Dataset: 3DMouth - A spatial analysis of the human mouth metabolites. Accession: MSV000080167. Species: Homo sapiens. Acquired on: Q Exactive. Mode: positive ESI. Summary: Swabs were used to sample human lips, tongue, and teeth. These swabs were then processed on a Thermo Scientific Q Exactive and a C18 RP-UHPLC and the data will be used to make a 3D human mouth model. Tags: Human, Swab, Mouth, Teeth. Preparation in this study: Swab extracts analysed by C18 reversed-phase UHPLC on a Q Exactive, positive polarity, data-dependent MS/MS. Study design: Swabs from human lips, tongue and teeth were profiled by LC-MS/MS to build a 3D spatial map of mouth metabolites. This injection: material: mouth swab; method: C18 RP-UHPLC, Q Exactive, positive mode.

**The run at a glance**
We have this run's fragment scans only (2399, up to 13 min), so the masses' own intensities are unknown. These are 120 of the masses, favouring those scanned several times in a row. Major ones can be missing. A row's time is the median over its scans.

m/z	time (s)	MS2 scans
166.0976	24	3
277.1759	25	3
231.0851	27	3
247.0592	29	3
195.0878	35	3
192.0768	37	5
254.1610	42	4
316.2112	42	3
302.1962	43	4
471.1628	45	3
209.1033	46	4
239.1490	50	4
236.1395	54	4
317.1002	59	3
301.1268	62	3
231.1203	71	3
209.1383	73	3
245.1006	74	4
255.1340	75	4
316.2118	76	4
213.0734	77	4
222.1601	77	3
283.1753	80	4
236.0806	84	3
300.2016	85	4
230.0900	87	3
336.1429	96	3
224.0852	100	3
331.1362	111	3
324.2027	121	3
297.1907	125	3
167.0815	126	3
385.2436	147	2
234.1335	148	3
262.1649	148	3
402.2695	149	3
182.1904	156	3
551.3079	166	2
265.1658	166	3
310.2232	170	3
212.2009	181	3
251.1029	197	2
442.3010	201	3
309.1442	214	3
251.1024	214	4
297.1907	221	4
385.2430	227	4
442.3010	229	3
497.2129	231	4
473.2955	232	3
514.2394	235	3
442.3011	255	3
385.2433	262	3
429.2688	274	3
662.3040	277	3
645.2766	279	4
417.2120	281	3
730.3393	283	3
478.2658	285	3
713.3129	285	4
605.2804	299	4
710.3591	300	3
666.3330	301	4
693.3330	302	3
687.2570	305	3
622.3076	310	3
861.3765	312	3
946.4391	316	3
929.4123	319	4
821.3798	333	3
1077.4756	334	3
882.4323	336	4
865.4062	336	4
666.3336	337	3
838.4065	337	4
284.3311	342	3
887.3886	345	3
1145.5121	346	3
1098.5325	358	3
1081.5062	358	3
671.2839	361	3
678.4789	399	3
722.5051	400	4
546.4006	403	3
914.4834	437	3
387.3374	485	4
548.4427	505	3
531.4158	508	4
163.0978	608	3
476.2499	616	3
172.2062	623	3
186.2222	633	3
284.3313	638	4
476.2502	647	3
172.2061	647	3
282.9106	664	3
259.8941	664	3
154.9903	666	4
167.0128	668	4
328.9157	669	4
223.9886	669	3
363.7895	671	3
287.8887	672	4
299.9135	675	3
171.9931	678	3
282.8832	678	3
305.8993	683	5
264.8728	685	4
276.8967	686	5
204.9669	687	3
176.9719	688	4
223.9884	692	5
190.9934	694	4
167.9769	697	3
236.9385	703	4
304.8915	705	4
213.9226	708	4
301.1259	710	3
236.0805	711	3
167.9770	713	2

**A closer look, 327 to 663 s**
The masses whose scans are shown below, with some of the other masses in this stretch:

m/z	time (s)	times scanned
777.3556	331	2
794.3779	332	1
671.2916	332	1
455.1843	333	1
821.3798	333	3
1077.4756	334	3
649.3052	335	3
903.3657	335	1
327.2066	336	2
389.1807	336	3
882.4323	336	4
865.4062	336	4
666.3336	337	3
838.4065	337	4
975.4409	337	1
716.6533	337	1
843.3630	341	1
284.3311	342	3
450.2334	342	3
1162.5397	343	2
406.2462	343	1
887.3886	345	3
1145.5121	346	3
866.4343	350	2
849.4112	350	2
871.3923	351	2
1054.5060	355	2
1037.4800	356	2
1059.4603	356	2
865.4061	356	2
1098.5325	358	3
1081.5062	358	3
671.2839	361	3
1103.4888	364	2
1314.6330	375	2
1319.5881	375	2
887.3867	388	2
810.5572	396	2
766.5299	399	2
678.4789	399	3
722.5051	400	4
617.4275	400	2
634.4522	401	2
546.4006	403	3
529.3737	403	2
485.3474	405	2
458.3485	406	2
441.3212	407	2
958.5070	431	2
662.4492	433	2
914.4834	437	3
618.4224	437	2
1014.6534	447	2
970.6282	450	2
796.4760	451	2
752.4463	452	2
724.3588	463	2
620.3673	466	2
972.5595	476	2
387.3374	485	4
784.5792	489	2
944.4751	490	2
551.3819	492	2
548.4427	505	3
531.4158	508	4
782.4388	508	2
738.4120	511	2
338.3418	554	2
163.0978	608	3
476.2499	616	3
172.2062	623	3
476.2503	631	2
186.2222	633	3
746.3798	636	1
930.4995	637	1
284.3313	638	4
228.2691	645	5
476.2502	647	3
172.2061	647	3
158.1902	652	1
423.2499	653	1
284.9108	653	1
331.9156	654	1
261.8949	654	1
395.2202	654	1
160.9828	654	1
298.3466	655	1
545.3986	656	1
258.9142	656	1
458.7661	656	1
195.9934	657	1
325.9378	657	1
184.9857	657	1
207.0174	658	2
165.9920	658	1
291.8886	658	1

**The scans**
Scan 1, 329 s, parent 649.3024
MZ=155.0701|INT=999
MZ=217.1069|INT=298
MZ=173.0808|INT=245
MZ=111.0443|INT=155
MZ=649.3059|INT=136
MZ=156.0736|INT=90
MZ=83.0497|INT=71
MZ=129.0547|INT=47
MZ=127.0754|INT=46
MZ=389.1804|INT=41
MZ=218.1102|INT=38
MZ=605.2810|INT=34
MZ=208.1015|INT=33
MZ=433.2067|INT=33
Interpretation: Tentative composition C30H49O15+.
Chance of each structure for C30H48O15 [M+H]+: 22% O=C1CCCCC(=O)OCCOCCOC(=O)CCCCC(=O)OCCOCCOC(=O)CCCCC(=O)OCCOCCO1 (in silico) | 78% none of these
Fragment ions: m/z 649.3059 C30H49O15+ precursor | m/z 389.1804 C18H29O9+ | m/z 217.1069 C10H17O5+ | m/z 129.0547 C6H9O3+ | m/z 127.0754 C7H11O2+ | m/z 111.0443 C6H7O2+ | m/z 83.0497 C5H7O+

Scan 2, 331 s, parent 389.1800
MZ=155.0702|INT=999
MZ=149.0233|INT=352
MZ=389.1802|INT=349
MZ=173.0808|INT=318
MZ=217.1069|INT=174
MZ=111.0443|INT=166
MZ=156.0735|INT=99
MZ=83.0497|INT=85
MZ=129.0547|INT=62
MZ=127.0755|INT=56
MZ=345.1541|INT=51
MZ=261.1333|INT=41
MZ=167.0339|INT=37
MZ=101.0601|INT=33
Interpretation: Tentatively 1,4,7,14,17-pentaoxacyclotricosane-8,13,18,23-tetrone, O=C1CCCCC(=O)OCCOC(=O)CCCCC(=O)OCCOCCO1 (C18H28O9, [M+H]+).
Chance of each structure for C18H28O9 [M+H]+: 65% 1,4,7,14,17-pentaoxacyclotricosane-8,13,18,23-tetrone, O=C1CCCCC(=O)OCCOC(=O)CCCCC(=O)OCCOCCO1 | 35% none of these
Fragment ions: m/z 389.1802 C18H29O9+ precursor | m/z 345.1541 C16H25O8+ (loss of C2H4O) | m/z 261.1333 C12H21O6+ | m/z 217.1069 C10H17O5+ | m/z 149.0233 C8H5O3+ | m/z 129.0547 C6H9O3+ | m/z 127.0755 C7H11O2+ | m/z 111.0443 C6H7O2+ | m/z 83.0497 C5H7O+

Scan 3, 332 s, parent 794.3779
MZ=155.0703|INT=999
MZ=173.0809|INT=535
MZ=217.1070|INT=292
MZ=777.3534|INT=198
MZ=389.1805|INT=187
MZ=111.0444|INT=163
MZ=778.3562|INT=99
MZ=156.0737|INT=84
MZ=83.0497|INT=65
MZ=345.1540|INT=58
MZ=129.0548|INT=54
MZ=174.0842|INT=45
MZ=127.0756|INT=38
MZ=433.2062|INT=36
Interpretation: Tentative composition C36H60NO18+.
Fragment ions: m/z 777.3534 C36H57O18+ (loss of NH3) | m/z 345.1540 C16H25O8+ | m/z 217.1070 C10H17O5+ | m/z 129.0548 C6H9O3+ | m/z 111.0444 C6H7O2+ | m/z 83.0497 C5H7O+

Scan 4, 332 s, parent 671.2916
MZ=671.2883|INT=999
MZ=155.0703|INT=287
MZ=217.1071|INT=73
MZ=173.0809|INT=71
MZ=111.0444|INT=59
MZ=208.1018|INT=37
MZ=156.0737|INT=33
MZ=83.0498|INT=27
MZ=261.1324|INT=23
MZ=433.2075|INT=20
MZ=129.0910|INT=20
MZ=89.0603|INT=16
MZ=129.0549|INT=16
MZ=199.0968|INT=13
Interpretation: Ion C30H48NaO15+, likely [M+Na]+ of C30H48O15; structure open. Class: Carboxylic acids and derivatives. This ion alone may not settle the call.
Fragment ions: m/z 671.2883 C30H48NaO15+ precursor | m/z 129.0910 C7H13O2+ | m/z 129.0549 C6H9O3+ | m/z 111.0444 C6H7O2+ | m/z 89.0603 C4H9O2+ | m/z 83.0498 C5H7O+

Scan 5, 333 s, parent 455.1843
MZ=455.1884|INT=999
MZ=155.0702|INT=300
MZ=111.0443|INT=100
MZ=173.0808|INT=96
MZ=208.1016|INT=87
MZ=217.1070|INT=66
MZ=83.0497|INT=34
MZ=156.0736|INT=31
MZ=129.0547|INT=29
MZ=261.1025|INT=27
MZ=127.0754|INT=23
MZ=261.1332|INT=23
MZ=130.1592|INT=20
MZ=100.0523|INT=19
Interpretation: Tentatively Lactone G (AA-DEG), O=C1CCCCC(=O)OCCOCCO1 (C10H16O5, [2M+Na]+). This ion alone may not settle the call.
Fragment ions: m/z 455.1884 C20H32NaO10+ precursor | m/z 129.0547 C6H9O3+ | m/z 127.0754 C7H11O2+ | m/z 111.0443 C6H7O2+ | m/z 83.0497 C5H7O+

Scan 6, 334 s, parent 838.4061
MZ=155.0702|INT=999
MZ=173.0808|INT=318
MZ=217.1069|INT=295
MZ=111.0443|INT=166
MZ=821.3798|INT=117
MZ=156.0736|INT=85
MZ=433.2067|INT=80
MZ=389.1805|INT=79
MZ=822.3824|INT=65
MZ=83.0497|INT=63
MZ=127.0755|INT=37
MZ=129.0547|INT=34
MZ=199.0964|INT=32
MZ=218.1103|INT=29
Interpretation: Ion C38H64NO19+, likely [M+NH4]+ of C38H60O19; structure open.
Fragment ions: m/z 822.3824 C37H60NO19+ (loss of CH4) | m/z 821.3798 C38H61O19+ (loss of NH3) | m/z 217.1069 C10H17O5+ | m/z 111.0443 C6H7O2+ | m/z 83.0497 C5H7O+

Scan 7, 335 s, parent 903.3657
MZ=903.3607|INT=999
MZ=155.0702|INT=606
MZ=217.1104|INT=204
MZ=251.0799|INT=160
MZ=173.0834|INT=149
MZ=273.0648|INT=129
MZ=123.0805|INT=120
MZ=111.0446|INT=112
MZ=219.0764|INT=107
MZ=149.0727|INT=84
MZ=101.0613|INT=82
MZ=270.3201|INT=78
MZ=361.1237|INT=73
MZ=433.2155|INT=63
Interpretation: Ion C40H64KO20+, likely [M+K]+ of C40H64O20; structure open. This ion alone may not settle the call.
Fragment ions: m/z 903.3607 C40H64KO20+ precursor | m/z 251.0799 C9H15O8+ | m/z 219.0764 C11H16KO2+ | m/z 149.0727 C8H14K+ | m/z 123.0805 C8H11O+ | m/z 111.0446 C6H7O2+ | m/z 101.0613 C5H9O2+

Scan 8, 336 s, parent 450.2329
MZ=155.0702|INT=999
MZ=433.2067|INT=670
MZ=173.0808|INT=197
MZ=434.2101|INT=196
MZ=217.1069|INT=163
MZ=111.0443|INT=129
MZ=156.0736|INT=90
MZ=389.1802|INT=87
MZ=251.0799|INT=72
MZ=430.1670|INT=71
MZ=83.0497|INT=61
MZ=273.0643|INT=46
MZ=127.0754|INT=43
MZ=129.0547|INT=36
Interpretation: Likely 1,4,7,14,17,20-hexaoxacyclohexacosane-8,13,21,26-tetrone, O=C1CCCCC(=O)OCCOCCOC(=O)CCCCC(=O)OCCOCCO1 (C20H32O10, [M+NH4]+). Class: Carboxylic acids and derivatives.
Chance of each structure for C20H32O10 [M+NH4]+: 73% 1,4,7,14,17,20-hexaoxacyclohexacosane-8,13,21,26-tetrone, O=C1CCCCC(=O)OCCOCCOC(=O)CCCCC(=O)OCCOCCO1 | 27% none of these
Fragment ions: m/z 433.2067 C20H33O10+ (loss of NH3) | m/z 389.1802 C18H29O9+ (loss of C2H7NO) | m/z 251.0799 C9H15O8+ | m/z 217.1069 C10H17O5+ | m/z 127.0754 C7H11O2+ | m/z 111.0443 C6H7O2+ | m/z 83.0497 C5H7O+

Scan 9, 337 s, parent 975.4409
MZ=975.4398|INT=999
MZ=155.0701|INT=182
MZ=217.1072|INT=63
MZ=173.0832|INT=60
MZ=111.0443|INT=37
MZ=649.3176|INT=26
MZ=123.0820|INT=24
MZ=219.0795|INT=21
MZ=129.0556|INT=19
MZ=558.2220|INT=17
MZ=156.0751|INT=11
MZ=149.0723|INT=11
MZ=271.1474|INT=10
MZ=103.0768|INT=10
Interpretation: Tentative composition C44H72NaO22+. This ion alone may not settle the call.
Fragment ions: m/z 975.4398 C44H72NaO22+ precursor | m/z 129.0556 C6H9O3+ | m/z 123.0820 C8H11O+ | m/z 111.0443 C6H7O2+ | m/z 103.0768 C5H11O2+

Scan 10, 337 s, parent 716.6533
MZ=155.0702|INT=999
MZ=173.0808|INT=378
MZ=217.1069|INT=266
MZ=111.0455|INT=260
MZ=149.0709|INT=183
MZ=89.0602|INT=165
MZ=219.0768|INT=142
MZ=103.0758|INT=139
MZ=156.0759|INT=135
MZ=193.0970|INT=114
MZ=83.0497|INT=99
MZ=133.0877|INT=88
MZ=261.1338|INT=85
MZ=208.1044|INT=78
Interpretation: Fragments with one fitting formula: 89.0602 C4H9O2+. No confident formula. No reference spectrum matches.

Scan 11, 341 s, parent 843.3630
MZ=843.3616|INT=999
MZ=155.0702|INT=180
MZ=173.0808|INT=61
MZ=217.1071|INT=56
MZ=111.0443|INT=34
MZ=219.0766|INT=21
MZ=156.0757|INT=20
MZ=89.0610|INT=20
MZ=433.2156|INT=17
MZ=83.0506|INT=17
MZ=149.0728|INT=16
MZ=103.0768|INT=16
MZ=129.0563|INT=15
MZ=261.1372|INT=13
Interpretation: Comes out with scan 6, and together they fit one molecule, C38H60O19, as [M+NH4]+ there and [M+Na]+ here. That would make the ion C38H60NaO19+.
Fragment ions: m/z 843.3616 C38H60NaO19+ precursor | m/z 261.1372 C12H21O6+ | m/z 219.0766 C14H12NaO+ | m/z 129.0563 C6H9O3+ | m/z 111.0443 C6H7O2+ | m/z 103.0768 C5H11O2+ | m/z 89.0610 C4H9O2+ | m/z 83.0506 C5H7O+

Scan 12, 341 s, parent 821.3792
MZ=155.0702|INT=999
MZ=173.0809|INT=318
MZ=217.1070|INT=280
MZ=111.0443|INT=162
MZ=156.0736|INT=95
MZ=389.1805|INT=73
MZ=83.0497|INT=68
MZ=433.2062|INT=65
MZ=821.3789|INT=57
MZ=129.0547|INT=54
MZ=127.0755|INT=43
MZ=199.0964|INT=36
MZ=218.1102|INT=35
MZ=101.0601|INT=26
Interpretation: Appears at about the same time as scan 6, and the two masses fit one molecule, C38H60O19, as [M+NH4]+ there and [M+H]+ here. That would make the ion C38H61O19+.
Chance of each structure for C38H60O19 [M+H]+: 18% O=C1CCCCC(=O)OCCOCCOC(=O)CCCCC(=O)OCCOC(=O)CCCCC(=O)OCCOCCOC(=O)CCCCC(=O)OCCOCCO1 (in silico) | 82% none of these
Fragment ions: m/z 821.3789 C38H61O19+ precursor | m/z 217.1070 C10H17O5+ | m/z 129.0547 C6H9O3+ | m/z 127.0755 C7H11O2+ | m/z 111.0443 C6H7O2+ | m/z 83.0497 C5H7O+

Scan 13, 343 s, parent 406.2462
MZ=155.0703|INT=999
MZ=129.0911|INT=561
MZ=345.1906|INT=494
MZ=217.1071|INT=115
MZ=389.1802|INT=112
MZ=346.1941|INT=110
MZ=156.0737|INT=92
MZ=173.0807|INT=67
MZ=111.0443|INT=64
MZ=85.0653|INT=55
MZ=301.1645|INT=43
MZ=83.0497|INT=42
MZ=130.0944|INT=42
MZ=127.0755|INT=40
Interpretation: Tentative formulas, best first: C19H36NO8+, score 0.21. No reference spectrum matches.

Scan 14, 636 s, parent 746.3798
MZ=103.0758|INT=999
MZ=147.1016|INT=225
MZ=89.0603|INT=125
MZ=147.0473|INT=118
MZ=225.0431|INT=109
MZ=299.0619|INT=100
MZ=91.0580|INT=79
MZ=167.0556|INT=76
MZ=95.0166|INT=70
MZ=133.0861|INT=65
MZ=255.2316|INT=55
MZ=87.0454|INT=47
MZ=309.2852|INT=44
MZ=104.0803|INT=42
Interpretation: Fragments with one fitting formula: 89.0603 C4H9O2+. Tentative formulas, best first: C36H60NO13S+, score 0.12. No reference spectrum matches.

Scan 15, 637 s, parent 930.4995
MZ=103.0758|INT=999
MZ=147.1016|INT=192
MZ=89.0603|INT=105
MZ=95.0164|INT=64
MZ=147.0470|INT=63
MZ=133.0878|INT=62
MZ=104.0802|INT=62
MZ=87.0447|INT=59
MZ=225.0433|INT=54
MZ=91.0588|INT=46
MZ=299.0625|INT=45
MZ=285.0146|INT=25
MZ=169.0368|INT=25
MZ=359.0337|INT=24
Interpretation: Fragments with one fitting formula: 89.0603 C4H9O2+, 87.0447 C4H7O2+. No confident formula. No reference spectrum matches.

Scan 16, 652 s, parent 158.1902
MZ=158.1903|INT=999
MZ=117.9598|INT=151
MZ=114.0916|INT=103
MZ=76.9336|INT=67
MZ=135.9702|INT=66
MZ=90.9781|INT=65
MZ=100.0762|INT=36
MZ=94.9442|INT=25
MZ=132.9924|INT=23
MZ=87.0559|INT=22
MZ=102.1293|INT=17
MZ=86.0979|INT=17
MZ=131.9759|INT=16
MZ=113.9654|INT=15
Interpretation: Reads as inorganic or metal-containing ion. This scan alone may not settle the call.

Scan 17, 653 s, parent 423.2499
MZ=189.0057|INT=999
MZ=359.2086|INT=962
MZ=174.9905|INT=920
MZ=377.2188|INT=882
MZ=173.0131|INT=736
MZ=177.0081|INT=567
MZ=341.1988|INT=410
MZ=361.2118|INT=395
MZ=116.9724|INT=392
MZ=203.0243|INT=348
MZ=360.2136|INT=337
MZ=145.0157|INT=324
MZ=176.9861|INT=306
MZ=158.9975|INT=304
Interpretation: No confident formula. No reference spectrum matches.

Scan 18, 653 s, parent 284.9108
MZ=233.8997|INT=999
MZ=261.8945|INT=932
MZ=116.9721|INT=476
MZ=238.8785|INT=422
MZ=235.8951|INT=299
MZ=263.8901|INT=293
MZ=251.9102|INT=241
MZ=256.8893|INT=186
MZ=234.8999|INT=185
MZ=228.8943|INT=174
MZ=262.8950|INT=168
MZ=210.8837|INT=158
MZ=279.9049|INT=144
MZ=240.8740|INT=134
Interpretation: Reads as inorganic or metal-containing ion.

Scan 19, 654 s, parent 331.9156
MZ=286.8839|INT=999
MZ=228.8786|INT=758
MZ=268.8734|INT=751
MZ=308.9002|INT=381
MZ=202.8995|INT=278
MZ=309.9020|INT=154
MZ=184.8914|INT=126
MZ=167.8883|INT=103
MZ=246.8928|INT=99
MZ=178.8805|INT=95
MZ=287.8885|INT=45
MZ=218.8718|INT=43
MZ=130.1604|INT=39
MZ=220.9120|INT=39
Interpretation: Reads as inorganic or metal-containing ion.

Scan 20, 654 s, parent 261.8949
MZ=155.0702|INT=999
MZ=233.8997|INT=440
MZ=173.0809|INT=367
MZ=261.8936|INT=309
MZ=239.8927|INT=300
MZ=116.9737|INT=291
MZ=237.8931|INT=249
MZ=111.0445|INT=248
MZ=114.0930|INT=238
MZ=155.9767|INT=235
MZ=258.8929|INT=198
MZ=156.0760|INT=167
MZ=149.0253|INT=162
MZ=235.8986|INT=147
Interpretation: Reads as inorganic or metal-containing ion.

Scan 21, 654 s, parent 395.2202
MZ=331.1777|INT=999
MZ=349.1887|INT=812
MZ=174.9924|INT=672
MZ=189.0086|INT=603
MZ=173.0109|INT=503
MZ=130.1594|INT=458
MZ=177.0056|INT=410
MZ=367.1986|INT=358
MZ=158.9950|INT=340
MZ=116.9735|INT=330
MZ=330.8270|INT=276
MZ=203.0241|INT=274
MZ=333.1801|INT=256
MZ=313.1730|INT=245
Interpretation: Fragments with one fitting formula: 130.1594 C8H20N+. No confident formula. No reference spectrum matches.

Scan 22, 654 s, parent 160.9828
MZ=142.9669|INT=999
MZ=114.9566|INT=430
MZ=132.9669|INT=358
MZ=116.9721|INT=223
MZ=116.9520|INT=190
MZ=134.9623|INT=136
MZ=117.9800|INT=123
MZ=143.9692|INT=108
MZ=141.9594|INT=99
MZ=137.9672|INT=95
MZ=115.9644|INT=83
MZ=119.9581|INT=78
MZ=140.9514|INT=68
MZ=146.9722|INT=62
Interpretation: Reads as inorganic or metal-containing ion.

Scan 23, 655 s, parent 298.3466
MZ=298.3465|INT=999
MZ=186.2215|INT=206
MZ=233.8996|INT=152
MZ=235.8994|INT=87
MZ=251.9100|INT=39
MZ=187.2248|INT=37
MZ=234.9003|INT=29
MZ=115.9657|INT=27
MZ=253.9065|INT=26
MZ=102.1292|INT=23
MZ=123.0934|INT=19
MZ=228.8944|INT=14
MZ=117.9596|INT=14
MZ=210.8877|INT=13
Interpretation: Tentative composition C20H44N+.

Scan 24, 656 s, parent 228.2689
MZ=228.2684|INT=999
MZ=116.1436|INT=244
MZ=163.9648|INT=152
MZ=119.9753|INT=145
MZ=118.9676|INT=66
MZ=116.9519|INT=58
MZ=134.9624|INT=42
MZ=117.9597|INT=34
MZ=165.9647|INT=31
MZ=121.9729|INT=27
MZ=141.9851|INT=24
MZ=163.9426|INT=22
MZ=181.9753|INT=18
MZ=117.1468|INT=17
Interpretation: Tentative composition C15H34N+. This scan alone may not settle the call.

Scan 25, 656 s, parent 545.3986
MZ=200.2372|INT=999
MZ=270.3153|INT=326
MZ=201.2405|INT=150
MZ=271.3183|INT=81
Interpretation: Tentative formulas, best first: C29H57N2O5S+, score 0.17. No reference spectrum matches.

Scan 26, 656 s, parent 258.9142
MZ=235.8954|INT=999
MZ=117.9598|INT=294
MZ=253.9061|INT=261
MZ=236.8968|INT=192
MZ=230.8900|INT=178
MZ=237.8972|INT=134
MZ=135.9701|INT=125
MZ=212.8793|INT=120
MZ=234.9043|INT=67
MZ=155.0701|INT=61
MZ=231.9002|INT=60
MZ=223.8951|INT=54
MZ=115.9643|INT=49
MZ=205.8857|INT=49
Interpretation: Reads as inorganic or metal-containing ion.

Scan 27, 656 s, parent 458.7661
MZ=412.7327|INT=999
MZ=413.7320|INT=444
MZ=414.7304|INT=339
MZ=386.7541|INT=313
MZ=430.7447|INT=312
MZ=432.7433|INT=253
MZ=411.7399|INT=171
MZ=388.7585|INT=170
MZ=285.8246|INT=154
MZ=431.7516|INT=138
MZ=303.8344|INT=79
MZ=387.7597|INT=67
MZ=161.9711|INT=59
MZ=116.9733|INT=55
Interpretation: Reads as inorganic or metal-containing ion.

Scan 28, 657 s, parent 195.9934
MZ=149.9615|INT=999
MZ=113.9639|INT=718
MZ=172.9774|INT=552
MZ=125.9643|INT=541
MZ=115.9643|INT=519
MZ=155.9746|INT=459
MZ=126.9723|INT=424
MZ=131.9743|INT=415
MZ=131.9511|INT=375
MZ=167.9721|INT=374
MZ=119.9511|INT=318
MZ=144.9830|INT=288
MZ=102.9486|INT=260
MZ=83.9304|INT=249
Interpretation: Reads as inorganic or metal-containing ion.

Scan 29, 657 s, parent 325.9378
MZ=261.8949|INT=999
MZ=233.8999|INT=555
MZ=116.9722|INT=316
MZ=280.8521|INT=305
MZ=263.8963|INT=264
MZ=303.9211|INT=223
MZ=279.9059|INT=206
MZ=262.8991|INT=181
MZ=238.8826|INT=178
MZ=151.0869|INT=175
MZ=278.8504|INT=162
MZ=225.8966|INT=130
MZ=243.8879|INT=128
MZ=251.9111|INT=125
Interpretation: Reads as inorganic or metal-containing ion.

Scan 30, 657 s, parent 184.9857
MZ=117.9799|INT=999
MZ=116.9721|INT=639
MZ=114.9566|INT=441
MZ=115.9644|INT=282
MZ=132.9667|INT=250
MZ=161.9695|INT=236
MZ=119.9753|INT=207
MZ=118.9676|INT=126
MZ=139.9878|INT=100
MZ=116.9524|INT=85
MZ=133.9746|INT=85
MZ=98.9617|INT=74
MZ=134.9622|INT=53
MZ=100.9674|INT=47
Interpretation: Reads as inorganic or metal-containing ion.

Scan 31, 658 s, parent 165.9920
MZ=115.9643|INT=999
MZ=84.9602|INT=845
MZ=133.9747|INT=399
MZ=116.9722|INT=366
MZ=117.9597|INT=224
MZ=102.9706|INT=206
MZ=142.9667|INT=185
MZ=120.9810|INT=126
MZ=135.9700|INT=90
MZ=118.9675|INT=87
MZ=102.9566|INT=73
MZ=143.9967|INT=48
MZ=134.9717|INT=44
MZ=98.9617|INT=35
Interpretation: Reads as inorganic or metal-containing ion.

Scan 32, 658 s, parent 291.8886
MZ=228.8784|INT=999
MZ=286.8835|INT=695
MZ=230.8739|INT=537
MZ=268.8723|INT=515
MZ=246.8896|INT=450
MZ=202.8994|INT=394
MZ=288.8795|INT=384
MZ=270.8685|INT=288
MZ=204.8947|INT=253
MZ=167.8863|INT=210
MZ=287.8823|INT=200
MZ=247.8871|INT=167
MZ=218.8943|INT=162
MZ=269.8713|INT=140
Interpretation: Reads as inorganic or metal-containing ion.

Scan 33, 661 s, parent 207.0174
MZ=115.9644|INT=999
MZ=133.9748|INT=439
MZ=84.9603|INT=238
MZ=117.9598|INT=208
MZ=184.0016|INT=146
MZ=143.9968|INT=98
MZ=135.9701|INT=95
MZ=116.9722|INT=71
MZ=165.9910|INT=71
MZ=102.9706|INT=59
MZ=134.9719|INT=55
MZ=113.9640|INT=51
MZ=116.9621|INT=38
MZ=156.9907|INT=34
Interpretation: Reads as inorganic or metal-containing ion.

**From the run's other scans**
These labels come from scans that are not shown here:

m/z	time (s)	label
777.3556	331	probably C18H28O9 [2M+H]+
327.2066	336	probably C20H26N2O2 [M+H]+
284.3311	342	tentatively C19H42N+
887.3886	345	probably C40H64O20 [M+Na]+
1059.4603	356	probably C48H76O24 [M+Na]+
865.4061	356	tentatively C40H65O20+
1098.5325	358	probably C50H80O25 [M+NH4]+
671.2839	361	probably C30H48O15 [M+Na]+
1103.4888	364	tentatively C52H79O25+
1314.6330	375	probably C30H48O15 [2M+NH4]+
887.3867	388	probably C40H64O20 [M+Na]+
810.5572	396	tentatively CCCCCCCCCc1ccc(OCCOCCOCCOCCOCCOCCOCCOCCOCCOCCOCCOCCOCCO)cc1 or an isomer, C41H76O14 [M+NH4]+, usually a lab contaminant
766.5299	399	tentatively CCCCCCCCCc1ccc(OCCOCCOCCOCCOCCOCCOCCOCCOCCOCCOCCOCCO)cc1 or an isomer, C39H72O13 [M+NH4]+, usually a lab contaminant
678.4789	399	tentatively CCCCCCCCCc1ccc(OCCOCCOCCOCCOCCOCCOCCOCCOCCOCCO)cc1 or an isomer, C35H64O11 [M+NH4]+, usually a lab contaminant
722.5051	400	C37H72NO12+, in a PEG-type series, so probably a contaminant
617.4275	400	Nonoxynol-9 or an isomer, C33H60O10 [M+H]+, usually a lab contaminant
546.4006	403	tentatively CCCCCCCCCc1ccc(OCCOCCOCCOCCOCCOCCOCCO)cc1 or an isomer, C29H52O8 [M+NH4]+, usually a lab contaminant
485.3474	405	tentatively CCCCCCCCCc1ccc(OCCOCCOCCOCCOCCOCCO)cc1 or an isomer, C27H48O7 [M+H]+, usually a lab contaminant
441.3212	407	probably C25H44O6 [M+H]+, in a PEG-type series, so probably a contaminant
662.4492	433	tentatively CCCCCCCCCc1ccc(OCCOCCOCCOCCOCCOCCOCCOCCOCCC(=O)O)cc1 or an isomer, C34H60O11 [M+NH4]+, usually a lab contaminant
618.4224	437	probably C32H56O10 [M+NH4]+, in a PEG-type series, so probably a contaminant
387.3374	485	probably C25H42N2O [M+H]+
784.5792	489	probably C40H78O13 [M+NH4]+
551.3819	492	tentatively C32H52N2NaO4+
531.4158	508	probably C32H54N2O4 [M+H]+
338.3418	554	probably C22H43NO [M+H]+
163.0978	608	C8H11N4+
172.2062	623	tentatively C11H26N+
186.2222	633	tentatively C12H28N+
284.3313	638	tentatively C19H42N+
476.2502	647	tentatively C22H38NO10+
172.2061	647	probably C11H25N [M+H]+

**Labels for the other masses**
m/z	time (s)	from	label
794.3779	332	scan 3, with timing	probably [2M+NH4]+ of the molecule that gives 777.3556 (C18H28O9)
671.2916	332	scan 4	probably C30H48O15 [M+Na]+
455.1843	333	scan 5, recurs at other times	tentatively Lactone G (AA-DEG), C10H16O5 [2M+Na]+, usually a lab contaminant (perhaps background, or a peak's tail)
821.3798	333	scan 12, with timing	probably [M+H]+ of the molecule that gives 838.4065 (C38H60O19)
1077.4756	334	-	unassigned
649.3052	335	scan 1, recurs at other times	tentatively C30H49O15+ (perhaps background, or a peak's tail)
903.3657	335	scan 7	probably C40H64O20 [M+K]+
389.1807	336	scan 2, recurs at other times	tentatively 1,4,7,14,17-pentaoxacyclotricosane-8,13,18,23-tetrone, C18H28O9 [M+H]+, usually a lab contaminant (perhaps background, or a peak's tail)
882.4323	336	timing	probably [M+NH4]+ of the molecule that gives 903.3657 (C40H64O20)
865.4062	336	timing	probably [M+H]+ of the molecule that gives 903.3657 (C40H64O20)
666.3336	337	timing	probably [M+NH4]+ of the molecule that gives 671.2916 (C30H48O15)
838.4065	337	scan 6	probably C38H60O19 [M+NH4]+
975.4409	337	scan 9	tentatively C44H72NaO22+
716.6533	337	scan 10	unassigned
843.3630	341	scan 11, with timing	probably [M+Na]+ of the molecule that gives 838.4065 (C38H60O19)
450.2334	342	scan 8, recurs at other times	likely 1,4,7,14,17,20-hexaoxacyclohexacosane-8,13,21,26-tetrone, C20H32O10 [M+NH4]+, usually a lab contaminant (perhaps background, or a peak's tail)
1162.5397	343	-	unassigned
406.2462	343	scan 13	unassigned
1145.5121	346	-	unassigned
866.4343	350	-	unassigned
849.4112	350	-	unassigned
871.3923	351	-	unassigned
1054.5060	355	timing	probably [M+NH4]+ of the molecule that gives 1059.4603 (C48H76O24)
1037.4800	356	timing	probably [M+H]+ of the molecule that gives 1059.4603 (C48H76O24)
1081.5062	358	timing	probably [M+H]+ of the molecule that gives 1098.5325 (C50H80O25)
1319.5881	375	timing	probably [2M+Na]+ of the molecule that gives 1314.6330 (C30H48O15)
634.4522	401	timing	probably [M+NH4]+ of the molecule that gives 617.4275 (Nonoxynol-9 or an isomer), usually a lab contaminant
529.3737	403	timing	probably [M+H]+ of the molecule that gives 546.4006 (tentatively CCCCCCCCCc1ccc(OCCOCCOCCOCCOCCOCCOCCO)cc1 or an isomer), usually a lab contaminant
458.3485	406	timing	probably [M+NH4]+ of the molecule that gives 441.3212 (C25H44O6), in a PEG-type series, so probably a contaminant
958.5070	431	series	likely an ethoxylated polymer, in a series 44.026 Da apart in neutral mass
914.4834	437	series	likely an ethoxylated polymer, in a series 44.026 Da apart in neutral mass
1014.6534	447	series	likely an ethoxylated polymer, in a series 44.026 Da apart in neutral mass
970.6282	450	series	likely an ethoxylated polymer, in a series 44.026 Da apart in neutral mass
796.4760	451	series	likely an ethoxylated polymer, in a series 44.026 Da apart in neutral mass
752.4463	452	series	likely an ethoxylated polymer, in a series 44.026 Da apart in neutral mass
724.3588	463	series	likely an ethoxylated polymer, in a series 44.026 Da apart in neutral mass
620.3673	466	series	likely an ethoxylated polymer, in a series 44.026 Da apart in neutral mass
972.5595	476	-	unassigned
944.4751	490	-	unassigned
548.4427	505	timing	probably [M+NH4]+ of the molecule that gives 531.4158 (C32H54N2O4)
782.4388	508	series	likely an ethoxylated polymer, in a series 44.026 Da apart in neutral mass
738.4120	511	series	likely an ethoxylated polymer, in a series 44.026 Da apart in neutral mass
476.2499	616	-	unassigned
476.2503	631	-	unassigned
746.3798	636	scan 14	unassigned
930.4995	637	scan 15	unassigned
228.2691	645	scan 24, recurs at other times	tentatively C15H34N+ (perhaps background, or a peak's tail)
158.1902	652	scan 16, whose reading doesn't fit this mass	unassigned
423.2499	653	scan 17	unassigned
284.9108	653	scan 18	probably an inorganic or metal-containing ion
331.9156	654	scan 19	probably an inorganic or metal-containing ion
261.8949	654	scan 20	probably an inorganic or metal-containing ion
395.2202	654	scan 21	unassigned
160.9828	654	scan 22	probably an inorganic or metal-containing ion
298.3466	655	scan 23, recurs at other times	tentatively C20H44N+ (perhaps background, or a peak's tail)
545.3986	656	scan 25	unassigned
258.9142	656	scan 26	probably an inorganic or metal-containing ion
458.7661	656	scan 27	probably an inorganic or metal-containing ion
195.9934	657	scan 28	probably an inorganic or metal-containing ion
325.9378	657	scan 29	probably an inorganic or metal-containing ion
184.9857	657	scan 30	probably an inorganic or metal-containing ion
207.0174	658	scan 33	probably an inorganic or metal-containing ion
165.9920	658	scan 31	probably an inorganic or metal-containing ion
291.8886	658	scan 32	probably an inorganic or metal-containing ion

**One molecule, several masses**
- At 331 s, 2 masses probably come from one molecule, C18H28O9: 777.3556 [2M+H]+ and 794.3779 [2M+NH4]+.
- At 332 s, 2 masses probably come from one molecule, C30H48O15: 671.2916 [M+Na]+ and 666.3336 [M+NH4]+.
- At 335 s, 3 masses probably come from one molecule, C40H64O20: 903.3657 [M+K]+, 865.4062 [M+H]+ and 882.4323 [M+NH4]+.
- At 337 s, 3 masses probably come from one molecule, C38H60O19: 838.4065 [M+NH4]+, 821.3798 [M+H]+ and 843.3630 [M+Na]+.
- At 356 s, 3 masses probably come from one molecule, C48H76O24: 1059.4603 [M+Na]+, 1037.4800 [M+H]+ and 1054.5060 [M+NH4]+.
- At 358 s, 2 masses probably come from one molecule, C50H80O25: 1098.5325 [M+NH4]+ and 1081.5062 [M+H]+.
- At 375 s, 2 masses probably come from one molecule, C30H48O15: 1314.6330 [2M+NH4]+ and 1319.5881 [2M+Na]+.
- At 400 s, 2 masses probably come from one molecule, Nonoxynol-9 or an isomer (C33H60O10), usually a lab contaminant: 617.4275 [M+H]+ and 634.4522 [M+NH4]+.
- At 403 s, 2 masses probably come from one molecule, tentatively CCCCCCCCCc1ccc(OCCOCCOCCOCCOCCOCCOCCO)cc1 or an isomer (C29H52O8), usually a lab contaminant: 546.4006 [M+NH4]+ and 529.3737 [M+H]+.
- At 407 s, 2 masses probably come from one molecule, C25H44O6, in a PEG-type series, so probably a contaminant: 441.3212 [M+H]+ and 458.3485 [M+NH4]+.
- At 508 s, 2 masses probably come from one molecule, C32H54N2O4: 531.4158 [M+H]+ and 548.4427 [M+NH4]+.